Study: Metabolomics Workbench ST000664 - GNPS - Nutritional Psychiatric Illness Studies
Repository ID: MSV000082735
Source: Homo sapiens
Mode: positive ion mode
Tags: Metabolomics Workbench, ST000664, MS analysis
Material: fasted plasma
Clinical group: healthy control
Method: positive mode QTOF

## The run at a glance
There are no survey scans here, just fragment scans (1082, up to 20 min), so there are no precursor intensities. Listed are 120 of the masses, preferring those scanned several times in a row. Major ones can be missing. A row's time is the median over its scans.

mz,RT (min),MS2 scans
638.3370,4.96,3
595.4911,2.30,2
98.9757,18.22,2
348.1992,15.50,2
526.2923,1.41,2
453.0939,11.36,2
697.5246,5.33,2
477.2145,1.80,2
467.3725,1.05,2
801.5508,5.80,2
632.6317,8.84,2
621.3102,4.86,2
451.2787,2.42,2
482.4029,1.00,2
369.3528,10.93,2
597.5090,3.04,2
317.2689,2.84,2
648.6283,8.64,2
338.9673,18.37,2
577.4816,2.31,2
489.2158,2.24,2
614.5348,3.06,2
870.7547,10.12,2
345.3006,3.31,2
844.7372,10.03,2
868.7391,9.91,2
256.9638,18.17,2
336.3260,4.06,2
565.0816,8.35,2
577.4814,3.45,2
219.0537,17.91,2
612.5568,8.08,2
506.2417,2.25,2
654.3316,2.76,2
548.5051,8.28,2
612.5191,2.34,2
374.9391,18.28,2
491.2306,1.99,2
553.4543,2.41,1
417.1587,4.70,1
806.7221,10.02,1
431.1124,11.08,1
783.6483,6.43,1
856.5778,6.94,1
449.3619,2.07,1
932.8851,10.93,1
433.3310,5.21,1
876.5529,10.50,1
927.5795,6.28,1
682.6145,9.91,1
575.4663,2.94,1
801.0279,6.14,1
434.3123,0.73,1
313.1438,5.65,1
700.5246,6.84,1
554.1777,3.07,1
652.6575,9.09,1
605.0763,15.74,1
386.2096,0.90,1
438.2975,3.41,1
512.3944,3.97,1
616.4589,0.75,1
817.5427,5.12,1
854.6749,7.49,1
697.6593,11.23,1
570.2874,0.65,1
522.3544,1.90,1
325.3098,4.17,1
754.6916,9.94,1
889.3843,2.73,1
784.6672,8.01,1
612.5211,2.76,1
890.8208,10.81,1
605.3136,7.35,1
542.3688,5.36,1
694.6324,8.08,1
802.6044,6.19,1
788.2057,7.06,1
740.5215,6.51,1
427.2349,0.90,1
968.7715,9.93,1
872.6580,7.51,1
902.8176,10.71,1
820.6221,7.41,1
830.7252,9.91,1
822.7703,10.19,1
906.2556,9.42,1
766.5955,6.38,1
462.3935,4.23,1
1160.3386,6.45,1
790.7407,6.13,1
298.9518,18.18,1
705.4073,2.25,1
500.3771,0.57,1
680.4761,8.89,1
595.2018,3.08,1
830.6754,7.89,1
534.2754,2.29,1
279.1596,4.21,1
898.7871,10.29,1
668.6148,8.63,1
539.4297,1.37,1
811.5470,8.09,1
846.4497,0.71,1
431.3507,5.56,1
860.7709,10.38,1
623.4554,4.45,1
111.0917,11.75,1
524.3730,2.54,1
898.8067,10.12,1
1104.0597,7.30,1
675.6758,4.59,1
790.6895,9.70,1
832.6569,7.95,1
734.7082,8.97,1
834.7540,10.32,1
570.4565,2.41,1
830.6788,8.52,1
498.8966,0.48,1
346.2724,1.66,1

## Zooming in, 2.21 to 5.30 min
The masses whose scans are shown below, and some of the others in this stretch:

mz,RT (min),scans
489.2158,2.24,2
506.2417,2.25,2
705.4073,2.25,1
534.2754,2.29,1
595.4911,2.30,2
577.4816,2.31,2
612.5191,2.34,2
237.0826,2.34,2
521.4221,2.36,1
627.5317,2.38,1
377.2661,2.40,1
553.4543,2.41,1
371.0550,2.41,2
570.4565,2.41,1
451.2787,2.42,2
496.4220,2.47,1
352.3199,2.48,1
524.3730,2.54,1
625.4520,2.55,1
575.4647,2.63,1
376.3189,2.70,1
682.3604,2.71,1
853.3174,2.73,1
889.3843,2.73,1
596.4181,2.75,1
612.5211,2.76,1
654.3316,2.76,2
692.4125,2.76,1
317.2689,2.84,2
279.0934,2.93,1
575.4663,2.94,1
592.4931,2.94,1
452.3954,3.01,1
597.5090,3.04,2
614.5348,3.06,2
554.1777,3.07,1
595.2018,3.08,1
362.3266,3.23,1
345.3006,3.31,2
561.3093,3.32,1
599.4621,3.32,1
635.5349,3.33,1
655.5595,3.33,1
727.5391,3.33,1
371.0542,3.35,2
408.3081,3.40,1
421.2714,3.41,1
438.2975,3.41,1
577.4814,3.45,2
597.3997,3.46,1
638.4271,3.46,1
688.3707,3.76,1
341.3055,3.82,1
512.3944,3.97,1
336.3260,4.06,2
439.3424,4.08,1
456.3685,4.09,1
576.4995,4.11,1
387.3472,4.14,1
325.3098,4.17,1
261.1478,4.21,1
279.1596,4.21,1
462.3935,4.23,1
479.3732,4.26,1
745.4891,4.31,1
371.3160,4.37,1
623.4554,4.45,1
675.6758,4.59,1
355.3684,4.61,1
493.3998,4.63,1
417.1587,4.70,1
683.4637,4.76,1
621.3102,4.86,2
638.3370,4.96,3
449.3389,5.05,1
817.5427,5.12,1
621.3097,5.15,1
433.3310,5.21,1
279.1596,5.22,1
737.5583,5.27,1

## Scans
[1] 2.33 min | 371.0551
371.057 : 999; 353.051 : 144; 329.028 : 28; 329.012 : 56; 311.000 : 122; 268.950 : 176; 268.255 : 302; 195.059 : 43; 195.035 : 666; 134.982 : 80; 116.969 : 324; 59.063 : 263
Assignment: Likely metal adduct ion. A better scan would help confirm this. Confidence 0.74.

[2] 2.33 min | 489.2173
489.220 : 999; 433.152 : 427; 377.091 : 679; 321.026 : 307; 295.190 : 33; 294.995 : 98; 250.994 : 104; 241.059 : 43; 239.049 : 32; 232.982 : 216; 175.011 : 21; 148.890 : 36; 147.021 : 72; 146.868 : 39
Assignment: Ion formula probably C23H39O7P2+. This ion alone may not settle the call. Confidence 0.80.
Peak formulas, by exact mass: 147.021 C5H8O3P+; 295.190 C17H27O4+; 377.091 C15H23O7P2+; 433.152 C19H31O7P2+; 489.220 precursor

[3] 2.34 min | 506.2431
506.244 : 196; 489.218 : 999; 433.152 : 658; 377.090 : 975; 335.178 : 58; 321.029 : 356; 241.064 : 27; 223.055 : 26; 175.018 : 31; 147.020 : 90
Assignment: C23H42NO7P2+; most likely C23H38O7P2 as [M+NH4]+. No structure assigned. Confidence 0.81.
Peak formulas, by exact mass: 147.020 C5H8O3P+; 321.029 C11H15O7P2+; 335.178 C19H28O3P+; 377.090 C15H23O7P2+; 433.152 C19H31O7P2+; 489.218 C23H39O7P2+; 506.244 precursor
Possible structures for C23H38O7P2 [M+NH4]+ (probability): CC(C)(C)c1cc(C(C)(C)C)c(OP2OCC3(CO2)COP(=O)(O)OC3)c(C(C)(C)C)c1 (in silico): 18%; none of these: 82%

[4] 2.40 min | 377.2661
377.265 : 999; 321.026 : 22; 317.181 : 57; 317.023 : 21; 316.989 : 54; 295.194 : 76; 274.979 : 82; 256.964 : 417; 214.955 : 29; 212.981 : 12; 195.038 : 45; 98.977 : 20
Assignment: Ion formula C21H38NaO4+; adduct and structure open. This ion alone may not settle the call.

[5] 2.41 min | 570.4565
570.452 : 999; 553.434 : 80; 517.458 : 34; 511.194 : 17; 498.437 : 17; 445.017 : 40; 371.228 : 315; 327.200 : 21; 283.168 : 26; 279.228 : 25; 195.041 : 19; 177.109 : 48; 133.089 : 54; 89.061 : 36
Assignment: Neutral losses: NH3 to 553.434. By mass alone: 89.061 C4H9O2+. No confident formula. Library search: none.

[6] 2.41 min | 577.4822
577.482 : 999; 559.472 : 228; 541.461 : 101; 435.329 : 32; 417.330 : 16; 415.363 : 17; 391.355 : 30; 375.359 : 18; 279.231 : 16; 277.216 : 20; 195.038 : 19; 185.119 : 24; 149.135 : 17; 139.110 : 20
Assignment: C36H65O5+; most likely C36H64O5 as [M+H]+. No structure assigned. Confidence 0.79.
Peak formulas, by exact mass: 185.119 C10H17O3+; 277.216 C18H29O2+; 279.231 C18H31O2+; 391.355 C26H47O2+; 541.461 C36H61O3+; 559.472 C36H63O4+; 577.482 precursor

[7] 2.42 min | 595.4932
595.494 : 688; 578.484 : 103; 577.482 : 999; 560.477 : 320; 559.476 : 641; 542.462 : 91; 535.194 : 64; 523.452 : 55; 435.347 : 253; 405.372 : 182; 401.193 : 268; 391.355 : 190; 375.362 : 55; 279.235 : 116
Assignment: Ion formula C36H67O6+; adduct and structure open. Confidence 0.95.
Peak formulas, by exact mass: 375.362 C26H47O+; 391.355 C26H47O2+; 405.372 C27H49O2+; 435.347 C27H47O4+; 523.452 C36H59O2+; 559.476 C36H63O4+; 577.482 C36H65O5+; 595.494 precursor

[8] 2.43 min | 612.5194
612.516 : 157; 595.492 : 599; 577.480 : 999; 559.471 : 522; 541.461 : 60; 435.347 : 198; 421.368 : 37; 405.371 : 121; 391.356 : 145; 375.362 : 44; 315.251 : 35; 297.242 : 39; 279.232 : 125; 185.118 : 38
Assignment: C36H70NO6+; most likely C36H66O6 as [M+NH4]+. No structure assigned. Confidence 0.86.
Peak formulas, by exact mass: 279.232 C18H31O2+; 375.362 C26H47O+; 391.356 C26H47O2+; 405.371 C27H49O2+; 541.461 C36H61O3+; 559.471 C36H63O4+; 577.480 C36H65O5+; 595.492 C36H67O6+; 612.516 precursor

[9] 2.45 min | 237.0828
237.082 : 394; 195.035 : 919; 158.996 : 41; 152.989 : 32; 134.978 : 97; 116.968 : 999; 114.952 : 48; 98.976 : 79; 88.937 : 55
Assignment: Likely inorganic or metal-containing ion. Confidence 0.93.

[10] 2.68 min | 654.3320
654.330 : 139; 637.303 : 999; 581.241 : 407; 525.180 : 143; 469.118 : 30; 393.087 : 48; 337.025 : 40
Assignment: Tentatively CC(C)(C)c1ccc(OP2(=O)OCC3(CO2)COP(=O)(Oc2ccc(C(C)(C)C)cc2C(C)(C)C)OC3)c(C(C)(C)C)c1 (C33H50O8P2, [M+NH4]+). Confidence 0.63.
Peak formulas, by exact mass: 393.087 C15H23O8P2+; 525.180 C25H35O8P2+; 581.241 C29H43O8P2+; 637.303 C33H51O8P2+; 654.330 precursor
Possible structures for C33H50O8P2 [M+NH4]+ (probability): CC(C)(C)c1ccc(OP2(=O)OCC3(CO2)COP(=O)(Oc2ccc(C(C)(C)C)cc2C(C)(C)C)OC3)c(C(C)(C)C)c1: 63%; none of these: 37%

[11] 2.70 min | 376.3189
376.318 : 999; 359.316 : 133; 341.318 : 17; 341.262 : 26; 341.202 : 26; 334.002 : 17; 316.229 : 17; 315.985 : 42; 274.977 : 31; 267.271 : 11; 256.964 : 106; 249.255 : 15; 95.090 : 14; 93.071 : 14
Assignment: Ion formula C22H43NNaO2+; adduct and structure open. This ion alone may not settle the call.

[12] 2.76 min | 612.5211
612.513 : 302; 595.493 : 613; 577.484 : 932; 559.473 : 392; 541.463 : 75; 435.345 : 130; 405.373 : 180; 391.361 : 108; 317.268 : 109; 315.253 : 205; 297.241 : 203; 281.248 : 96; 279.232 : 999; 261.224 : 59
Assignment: C36H70NO6+; most likely C36H66O6 as [M+NH4]+. No structure assigned. Confidence 0.84.
Peak formulas, by exact mass: 261.224 C18H29O+; 279.232 C18H31O2+; 281.248 C18H33O2+; 297.241 C18H33O3+; 315.253 C18H35O4+; 317.268 C18H37O4+; 391.361 C26H47O2+; 405.373 C27H49O2+; 541.463 C36H61O3+; 559.473 C36H63O4+; 577.484 C36H65O5+; 595.493 C36H67O6+

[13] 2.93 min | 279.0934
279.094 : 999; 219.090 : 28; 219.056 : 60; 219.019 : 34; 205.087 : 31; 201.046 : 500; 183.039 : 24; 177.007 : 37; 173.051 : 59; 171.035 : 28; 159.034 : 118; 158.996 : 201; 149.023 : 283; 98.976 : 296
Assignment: [M+H]+ of C18H15OP: Triphenylphosphine oxide, O=P(c1ccccc1)(c1ccccc1)c1ccccc1, or an isomer much like it.

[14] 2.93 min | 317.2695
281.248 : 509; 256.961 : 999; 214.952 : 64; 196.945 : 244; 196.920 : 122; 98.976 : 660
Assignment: C18H37O4+; most likely C18H36O4 as [M+H]+. No structure assigned.

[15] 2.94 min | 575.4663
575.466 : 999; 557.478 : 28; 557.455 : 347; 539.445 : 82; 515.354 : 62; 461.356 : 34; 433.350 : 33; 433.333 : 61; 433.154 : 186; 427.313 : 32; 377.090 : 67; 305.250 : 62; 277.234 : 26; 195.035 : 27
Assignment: Ion formula probably C36H63O5+. Confidence 0.79.
Peak formulas, by exact mass: 305.250 C20H33O2+; 433.333 C27H45O4+; 539.445 C36H59O3+; 557.455 C36H61O4+; 575.466 precursor

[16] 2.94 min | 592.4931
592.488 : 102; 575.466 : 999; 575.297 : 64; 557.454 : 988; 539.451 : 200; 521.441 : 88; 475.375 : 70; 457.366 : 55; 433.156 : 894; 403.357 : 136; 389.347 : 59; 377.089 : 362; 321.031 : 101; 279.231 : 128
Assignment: C36H66NO5+; most likely C36H62O5 as [M+NH4]+. No structure assigned. Confidence 0.84.
Peak formulas, by exact mass: 279.231 C18H31O2+; 403.357 C27H47O2+; 539.451 C36H59O3+; 557.454 C36H61O4+; 575.466 C36H63O5+; 592.488 precursor

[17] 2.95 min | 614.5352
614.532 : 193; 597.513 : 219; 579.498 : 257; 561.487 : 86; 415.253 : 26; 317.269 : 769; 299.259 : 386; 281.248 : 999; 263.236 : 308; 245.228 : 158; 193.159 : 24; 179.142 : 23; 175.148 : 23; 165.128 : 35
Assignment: C36H72NO6+; most likely C36H68O6 as [M+NH4]+. No structure assigned. Confidence 0.91.
Peak formulas, by exact mass: 245.228 C18H29+; 263.236 C18H31O+; 281.248 C18H33O2+; 299.259 C18H35O3+; 317.269 C18H37O4+; 561.487 C36H65O4+; 579.498 C36H67O5+; 597.513 C36H69O6+; 614.532 precursor

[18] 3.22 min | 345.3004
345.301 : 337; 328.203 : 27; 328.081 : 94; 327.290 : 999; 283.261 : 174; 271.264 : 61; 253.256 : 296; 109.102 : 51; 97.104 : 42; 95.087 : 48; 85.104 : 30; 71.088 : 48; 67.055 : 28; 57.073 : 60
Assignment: Likely the lipid MG 17:0 (C20H40O4, [M+H]+). A better scan would help confirm this. Confidence 0.71.
Peak formulas, by exact mass: 95.087 C7H11+; 109.102 C8H13+; 271.264 C17H35O2+; 327.290 C20H39O3+; 345.301 precursor

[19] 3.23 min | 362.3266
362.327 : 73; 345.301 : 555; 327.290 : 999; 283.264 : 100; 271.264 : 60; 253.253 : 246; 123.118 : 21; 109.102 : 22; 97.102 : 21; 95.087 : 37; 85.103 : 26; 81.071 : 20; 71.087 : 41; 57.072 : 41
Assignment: Elutes with scan 18, and together they fit one molecule, C20H40O4, as [M+H]+ there and [M+NH4]+ here. Likely the lipid MG 17:0 (C20H40O4, [M+NH4]+). Confidence 0.83.
Peak formulas, by exact mass: 253.253 C17H33O+; 271.264 C17H35O2+; 283.264 C18H35O2+; 327.290 C20H39O3+; 345.301 C20H41O4+; 362.327 precursor

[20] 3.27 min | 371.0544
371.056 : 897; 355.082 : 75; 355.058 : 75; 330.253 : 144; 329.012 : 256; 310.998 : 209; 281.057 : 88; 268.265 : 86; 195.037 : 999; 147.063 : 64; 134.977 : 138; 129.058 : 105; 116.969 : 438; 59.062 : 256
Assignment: Likely metal adduct ion. A better scan would help confirm this. Confidence 0.74.

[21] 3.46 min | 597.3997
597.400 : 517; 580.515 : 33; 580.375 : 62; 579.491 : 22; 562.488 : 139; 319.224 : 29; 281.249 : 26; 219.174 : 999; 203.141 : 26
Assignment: Formula candidates: C34H53N4O5+, score 0.21. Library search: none.

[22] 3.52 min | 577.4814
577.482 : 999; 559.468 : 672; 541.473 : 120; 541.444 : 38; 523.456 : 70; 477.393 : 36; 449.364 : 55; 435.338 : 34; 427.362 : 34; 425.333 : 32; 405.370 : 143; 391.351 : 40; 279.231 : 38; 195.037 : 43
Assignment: Ion formula probably C36H65O5+. A better scan would help confirm this.

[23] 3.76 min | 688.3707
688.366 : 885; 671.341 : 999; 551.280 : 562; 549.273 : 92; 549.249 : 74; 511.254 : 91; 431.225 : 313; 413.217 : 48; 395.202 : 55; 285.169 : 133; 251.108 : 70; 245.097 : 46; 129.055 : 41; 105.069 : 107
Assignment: Formula candidates: C43H50N3O5+, score 0.10. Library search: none.

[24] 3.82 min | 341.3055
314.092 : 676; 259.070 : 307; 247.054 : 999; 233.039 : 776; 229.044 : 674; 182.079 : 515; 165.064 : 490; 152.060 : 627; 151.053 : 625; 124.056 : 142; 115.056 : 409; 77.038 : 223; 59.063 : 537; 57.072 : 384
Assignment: Ion formula probably C21H41O3+. This spectrum alone may not be enough to confirm it.

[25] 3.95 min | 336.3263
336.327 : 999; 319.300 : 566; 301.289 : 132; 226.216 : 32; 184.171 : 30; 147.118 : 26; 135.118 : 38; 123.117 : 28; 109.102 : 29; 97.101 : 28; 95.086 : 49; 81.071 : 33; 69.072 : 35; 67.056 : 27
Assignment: Ion formula C22H42NO+; adduct and structure open. Confidence 0.99.
Peak formulas, by exact mass: 81.071 C6H9+; 95.086 C7H11+; 97.101 C7H13+; 109.102 C8H13+; 123.117 C9H15+; 135.118 C10H15+; 147.118 C11H15+; 184.171 C11H22NO+; 226.216 C14H28NO+; 301.289 C22H37+; 319.300 C22H39O+; 336.327 precursor

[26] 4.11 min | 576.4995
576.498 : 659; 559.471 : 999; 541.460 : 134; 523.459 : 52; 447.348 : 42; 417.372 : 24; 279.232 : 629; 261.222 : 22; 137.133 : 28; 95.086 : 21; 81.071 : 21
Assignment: C36H66NO4+; most likely C36H62O4 as [M+NH4]+. No structure assigned. Confidence 0.98.
Peak formulas, by exact mass: 279.232 C18H31O2+; 447.348 C28H47O4+; 541.460 C36H61O3+; 559.471 C36H63O4+; 576.498 precursor

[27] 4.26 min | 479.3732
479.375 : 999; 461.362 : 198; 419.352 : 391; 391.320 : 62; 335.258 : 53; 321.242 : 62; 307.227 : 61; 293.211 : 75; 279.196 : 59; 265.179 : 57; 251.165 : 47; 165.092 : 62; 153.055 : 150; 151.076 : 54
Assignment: C29H51O5+; most likely C29H50O5 as [M+H]+. No structure assigned. Confidence 0.84.
Peak formulas, by exact mass: 151.076 C9H11O2+; 153.055 C8H9O3+; 165.092 C10H13O2+; 251.165 C15H23O3+; 265.179 C16H25O3+; 279.196 C17H27O3+; 293.211 C18H29O3+; 307.227 C19H31O3+; 321.242 C20H33O3+; 335.258 C21H35O3+; 391.320 C25H43O3+; 419.352 C27H47O3+; 461.362 C29H49O4+; 479.375 precursor

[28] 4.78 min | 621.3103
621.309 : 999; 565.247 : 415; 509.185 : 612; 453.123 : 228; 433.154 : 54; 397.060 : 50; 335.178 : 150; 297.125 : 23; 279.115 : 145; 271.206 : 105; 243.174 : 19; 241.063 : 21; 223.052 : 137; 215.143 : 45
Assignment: C33H51O7P2+; most likely C33H50O7P2 as [M+H]+. No structure assigned. Confidence 0.95. Likely class: Benzene and substituted derivatives.
Peak formulas, by exact mass: 215.143 C15H19O+; 223.052 C11H12O3P+; 271.206 C19H27O+; 397.060 C17H19O7P2+; 433.154 C19H31O7P2+; 453.123 C21H27O7P2+; 509.185 C25H35O7P2+; 565.247 C29H43O7P2+; 621.309 precursor

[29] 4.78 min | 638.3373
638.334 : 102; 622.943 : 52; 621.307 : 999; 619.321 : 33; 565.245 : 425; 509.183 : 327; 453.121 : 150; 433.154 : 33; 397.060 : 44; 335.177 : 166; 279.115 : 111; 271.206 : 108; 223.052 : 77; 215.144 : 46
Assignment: Ion formula probably C33H54NO7P2+. Confidence 0.59.
Peak formulas, by exact mass: 215.144 C15H19O+; 223.052 C11H12O3P+; 271.206 C19H27O+; 397.060 C17H19O7P2+; 453.121 C21H27O7P2+; 509.183 C25H35O7P2+; 565.245 C29H43O7P2+; 621.307 C33H51O7P2+; 638.334 precursor
Possible structures for C33H50O7P2 [M+NH4]+ (probability): CC(C)(C)c1ccc(OP2OCC3(CO2)COP(=O)(Oc2ccc(C(C)(C)C)cc2C(C)(C)C)OC3)c(C(C)(C)C)c1: 39%; none of these: 61%

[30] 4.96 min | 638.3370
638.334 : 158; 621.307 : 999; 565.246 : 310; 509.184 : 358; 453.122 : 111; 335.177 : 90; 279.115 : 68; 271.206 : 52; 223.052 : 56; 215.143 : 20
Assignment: Ion formula probably C33H54NO7P2+. Confidence 0.59.
Peak formulas, by exact mass: 223.052 C11H12O3P+; 271.206 C19H27O+; 453.122 C21H27O7P2+; 509.184 C25H35O7P2+; 565.246 C29H43O7P2+; 621.307 C33H51O7P2+; 638.334 precursor
Possible structures for C33H50O7P2 [M+NH4]+ (probability): CC(C)(C)c1ccc(OP2OCC3(CO2)COP(=O)(Oc2ccc(C(C)(C)C)cc2C(C)(C)C)OC3)c(C(C)(C)C)c1: 39%; none of these: 61%

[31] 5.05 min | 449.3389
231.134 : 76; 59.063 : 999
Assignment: Ion formula probably C29H46NaO2+. This ion alone may not settle the call.

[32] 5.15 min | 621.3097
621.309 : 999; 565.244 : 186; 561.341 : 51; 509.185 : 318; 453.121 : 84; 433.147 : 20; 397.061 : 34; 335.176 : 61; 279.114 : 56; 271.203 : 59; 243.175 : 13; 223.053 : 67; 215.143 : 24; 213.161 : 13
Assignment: C33H51O7P2+; most likely C33H50O7P2 as [M+H]+. No structure assigned. Confidence 0.93. Likely class: Benzene and substituted derivatives.
Peak formulas, by exact mass: 215.143 C15H19O+; 223.053 C11H12O3P+; 397.061 C17H19O7P2+; 453.121 C21H27O7P2+; 509.185 C25H35O7P2+; 621.309 precursor

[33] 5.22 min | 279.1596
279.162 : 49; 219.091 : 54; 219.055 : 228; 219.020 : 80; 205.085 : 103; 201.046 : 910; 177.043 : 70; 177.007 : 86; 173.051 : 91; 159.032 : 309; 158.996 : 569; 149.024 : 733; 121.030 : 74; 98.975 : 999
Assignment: Likely calcium adduct ion: CaC10H27N2O4+. Confidence 0.73.

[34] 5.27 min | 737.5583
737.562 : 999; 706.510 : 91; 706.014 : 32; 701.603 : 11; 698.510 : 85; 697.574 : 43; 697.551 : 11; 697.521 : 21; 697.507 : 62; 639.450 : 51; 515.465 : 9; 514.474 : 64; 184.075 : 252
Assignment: Likely the lipid SM 37:5;O2 (C42H77N2O6P, [M+H]+). Confidence 0.73.
Peak formulas, by exact mass: 639.450 C35H64N2O6P+; 697.551 C41H78O6P+; 737.562 precursor

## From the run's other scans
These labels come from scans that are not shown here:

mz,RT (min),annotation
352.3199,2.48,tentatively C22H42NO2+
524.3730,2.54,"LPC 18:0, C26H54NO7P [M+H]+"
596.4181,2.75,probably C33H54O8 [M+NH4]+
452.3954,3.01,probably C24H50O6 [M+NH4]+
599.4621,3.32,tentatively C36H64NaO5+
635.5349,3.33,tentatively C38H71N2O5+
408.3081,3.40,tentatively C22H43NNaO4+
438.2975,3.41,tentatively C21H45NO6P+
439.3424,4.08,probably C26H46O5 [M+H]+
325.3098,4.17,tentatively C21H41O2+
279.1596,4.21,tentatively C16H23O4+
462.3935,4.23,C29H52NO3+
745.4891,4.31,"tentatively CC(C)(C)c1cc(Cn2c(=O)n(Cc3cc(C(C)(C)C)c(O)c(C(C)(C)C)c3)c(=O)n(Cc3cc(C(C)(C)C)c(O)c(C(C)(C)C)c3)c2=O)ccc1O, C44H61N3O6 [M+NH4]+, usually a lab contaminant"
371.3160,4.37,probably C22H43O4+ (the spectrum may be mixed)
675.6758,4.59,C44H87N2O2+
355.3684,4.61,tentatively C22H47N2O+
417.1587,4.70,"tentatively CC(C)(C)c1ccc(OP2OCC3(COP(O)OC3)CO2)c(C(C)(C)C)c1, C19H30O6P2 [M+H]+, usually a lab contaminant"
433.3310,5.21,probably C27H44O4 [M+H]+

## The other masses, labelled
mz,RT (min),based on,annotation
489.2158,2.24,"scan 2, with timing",probably [M+H]+ of the molecule that gives 506.2417 (C23H38O7P2)
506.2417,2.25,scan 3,probably C23H38O7P2 [M+NH4]+
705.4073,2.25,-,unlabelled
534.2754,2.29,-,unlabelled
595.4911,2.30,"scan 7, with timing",probably [M+H]+ of the molecule that gives 612.5191 (C36H66O6)
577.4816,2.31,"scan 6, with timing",probably [M+H-H2O]+ of the molecule that gives 612.5191 (C36H66O6)
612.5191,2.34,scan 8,probably C36H66O6 [M+NH4]+
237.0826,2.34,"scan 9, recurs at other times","probably an inorganic or metal-containing ion (perhaps background, or a peak's tail)"
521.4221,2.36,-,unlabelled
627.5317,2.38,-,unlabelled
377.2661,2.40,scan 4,probably C21H38NaO4+
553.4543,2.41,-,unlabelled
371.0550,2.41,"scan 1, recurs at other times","probably a metal adduct ion (perhaps background, or a peak's tail)"
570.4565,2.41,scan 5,unlabelled
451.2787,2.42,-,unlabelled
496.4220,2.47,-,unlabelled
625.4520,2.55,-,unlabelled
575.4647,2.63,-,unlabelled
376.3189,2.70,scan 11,probably C22H43NNaO2+
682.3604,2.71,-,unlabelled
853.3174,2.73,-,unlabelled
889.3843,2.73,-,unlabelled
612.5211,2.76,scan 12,probably C36H66O6 [M+NH4]+
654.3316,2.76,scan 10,"tentatively CC(C)(C)c1ccc(OP2(=O)OCC3(CO2)COP(=O)(Oc2ccc(C(C)(C)C)cc2C(C)(C)C)OC3)c(C(C)(C)C)c1, C33H50O8P2 [M+NH4]+, usually a lab contaminant"
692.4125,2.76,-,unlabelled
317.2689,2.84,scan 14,probably C18H36O4 [M+H]+
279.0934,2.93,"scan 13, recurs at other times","likely Triphenylphosphine oxide or an isomer, C18H15OP [M+H]+, usually a lab contaminant (perhaps background, or a peak's tail)"
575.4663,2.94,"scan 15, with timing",probably [M+H]+ of the molecule that gives 592.4931 (C36H62O5)
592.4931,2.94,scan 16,probably C36H62O5 [M+NH4]+
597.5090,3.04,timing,probably [M+H]+ of the molecule that gives 614.5348 (C36H68O6)
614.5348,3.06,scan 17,probably C36H68O6 [M+NH4]+
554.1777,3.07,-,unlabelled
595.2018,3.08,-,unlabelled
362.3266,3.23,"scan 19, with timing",probably [M+NH4]+ of the molecule that gives 345.3006 (likely MG 17:0)
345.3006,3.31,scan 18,"likely MG 17:0, C20H40O4 [M+H]+"
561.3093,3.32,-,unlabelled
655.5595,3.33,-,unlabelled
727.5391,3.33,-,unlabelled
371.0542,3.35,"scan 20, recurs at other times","probably a metal adduct ion (perhaps background, or a peak's tail)"
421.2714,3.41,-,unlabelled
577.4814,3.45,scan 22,tentatively C36H65O5+
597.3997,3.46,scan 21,unlabelled
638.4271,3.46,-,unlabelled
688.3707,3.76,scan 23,unlabelled
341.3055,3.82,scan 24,tentatively C21H41O3+
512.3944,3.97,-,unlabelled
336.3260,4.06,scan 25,C22H42NO+
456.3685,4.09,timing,probably [M+NH4]+ of the molecule that gives 439.3424 (C26H46O5)
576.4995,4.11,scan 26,probably C36H62O4 [M+NH4]+
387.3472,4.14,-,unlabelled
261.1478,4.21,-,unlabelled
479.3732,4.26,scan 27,probably C29H50O5 [M+H]+
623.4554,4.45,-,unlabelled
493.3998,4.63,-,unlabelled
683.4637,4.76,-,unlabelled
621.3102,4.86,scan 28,probably C33H50O7P2 [M+H]+
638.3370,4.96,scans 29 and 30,tentatively C33H54NO7P2+
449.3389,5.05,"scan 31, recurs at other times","tentatively C29H46NaO2+ (perhaps background, or a peak's tail)"
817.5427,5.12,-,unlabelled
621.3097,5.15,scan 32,probably C33H50O7P2 [M+H]+
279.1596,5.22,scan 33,probably a calcium adduct ion
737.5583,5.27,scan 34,"likely SM 37:5;O2, C42H77N2O6P [M+H]+"

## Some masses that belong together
- At 2.25 min, 2 masses probably come from one molecule, C23H38O7P2: 506.2417 [M+NH4]+ and 489.2158 [M+H]+.
- At 2.34 min, 3 masses probably come from one molecule, C36H66O6: 612.5191 [M+NH4]+, 595.4911 [M+H]+ and 577.4816 [M+H-H2O]+.
- At 2.94 min, 2 masses probably come from one molecule, C36H62O5: 592.4931 [M+NH4]+ and 575.4663 [M+H]+.
- At 3.06 min, 2 masses probably come from one molecule, C36H68O6: 614.5348 [M+NH4]+ and 597.5090 [M+H]+.
- At 3.31 min, 2 masses probably come from one molecule, likely MG 17:0 (C20H40O4): 345.3006 [M+H]+ and 362.3266 [M+NH4]+.
- At 4.08 min, 2 masses probably come from one molecule, C26H46O5: 439.3424 [M+H]+ and 456.3685 [M+NH4]+.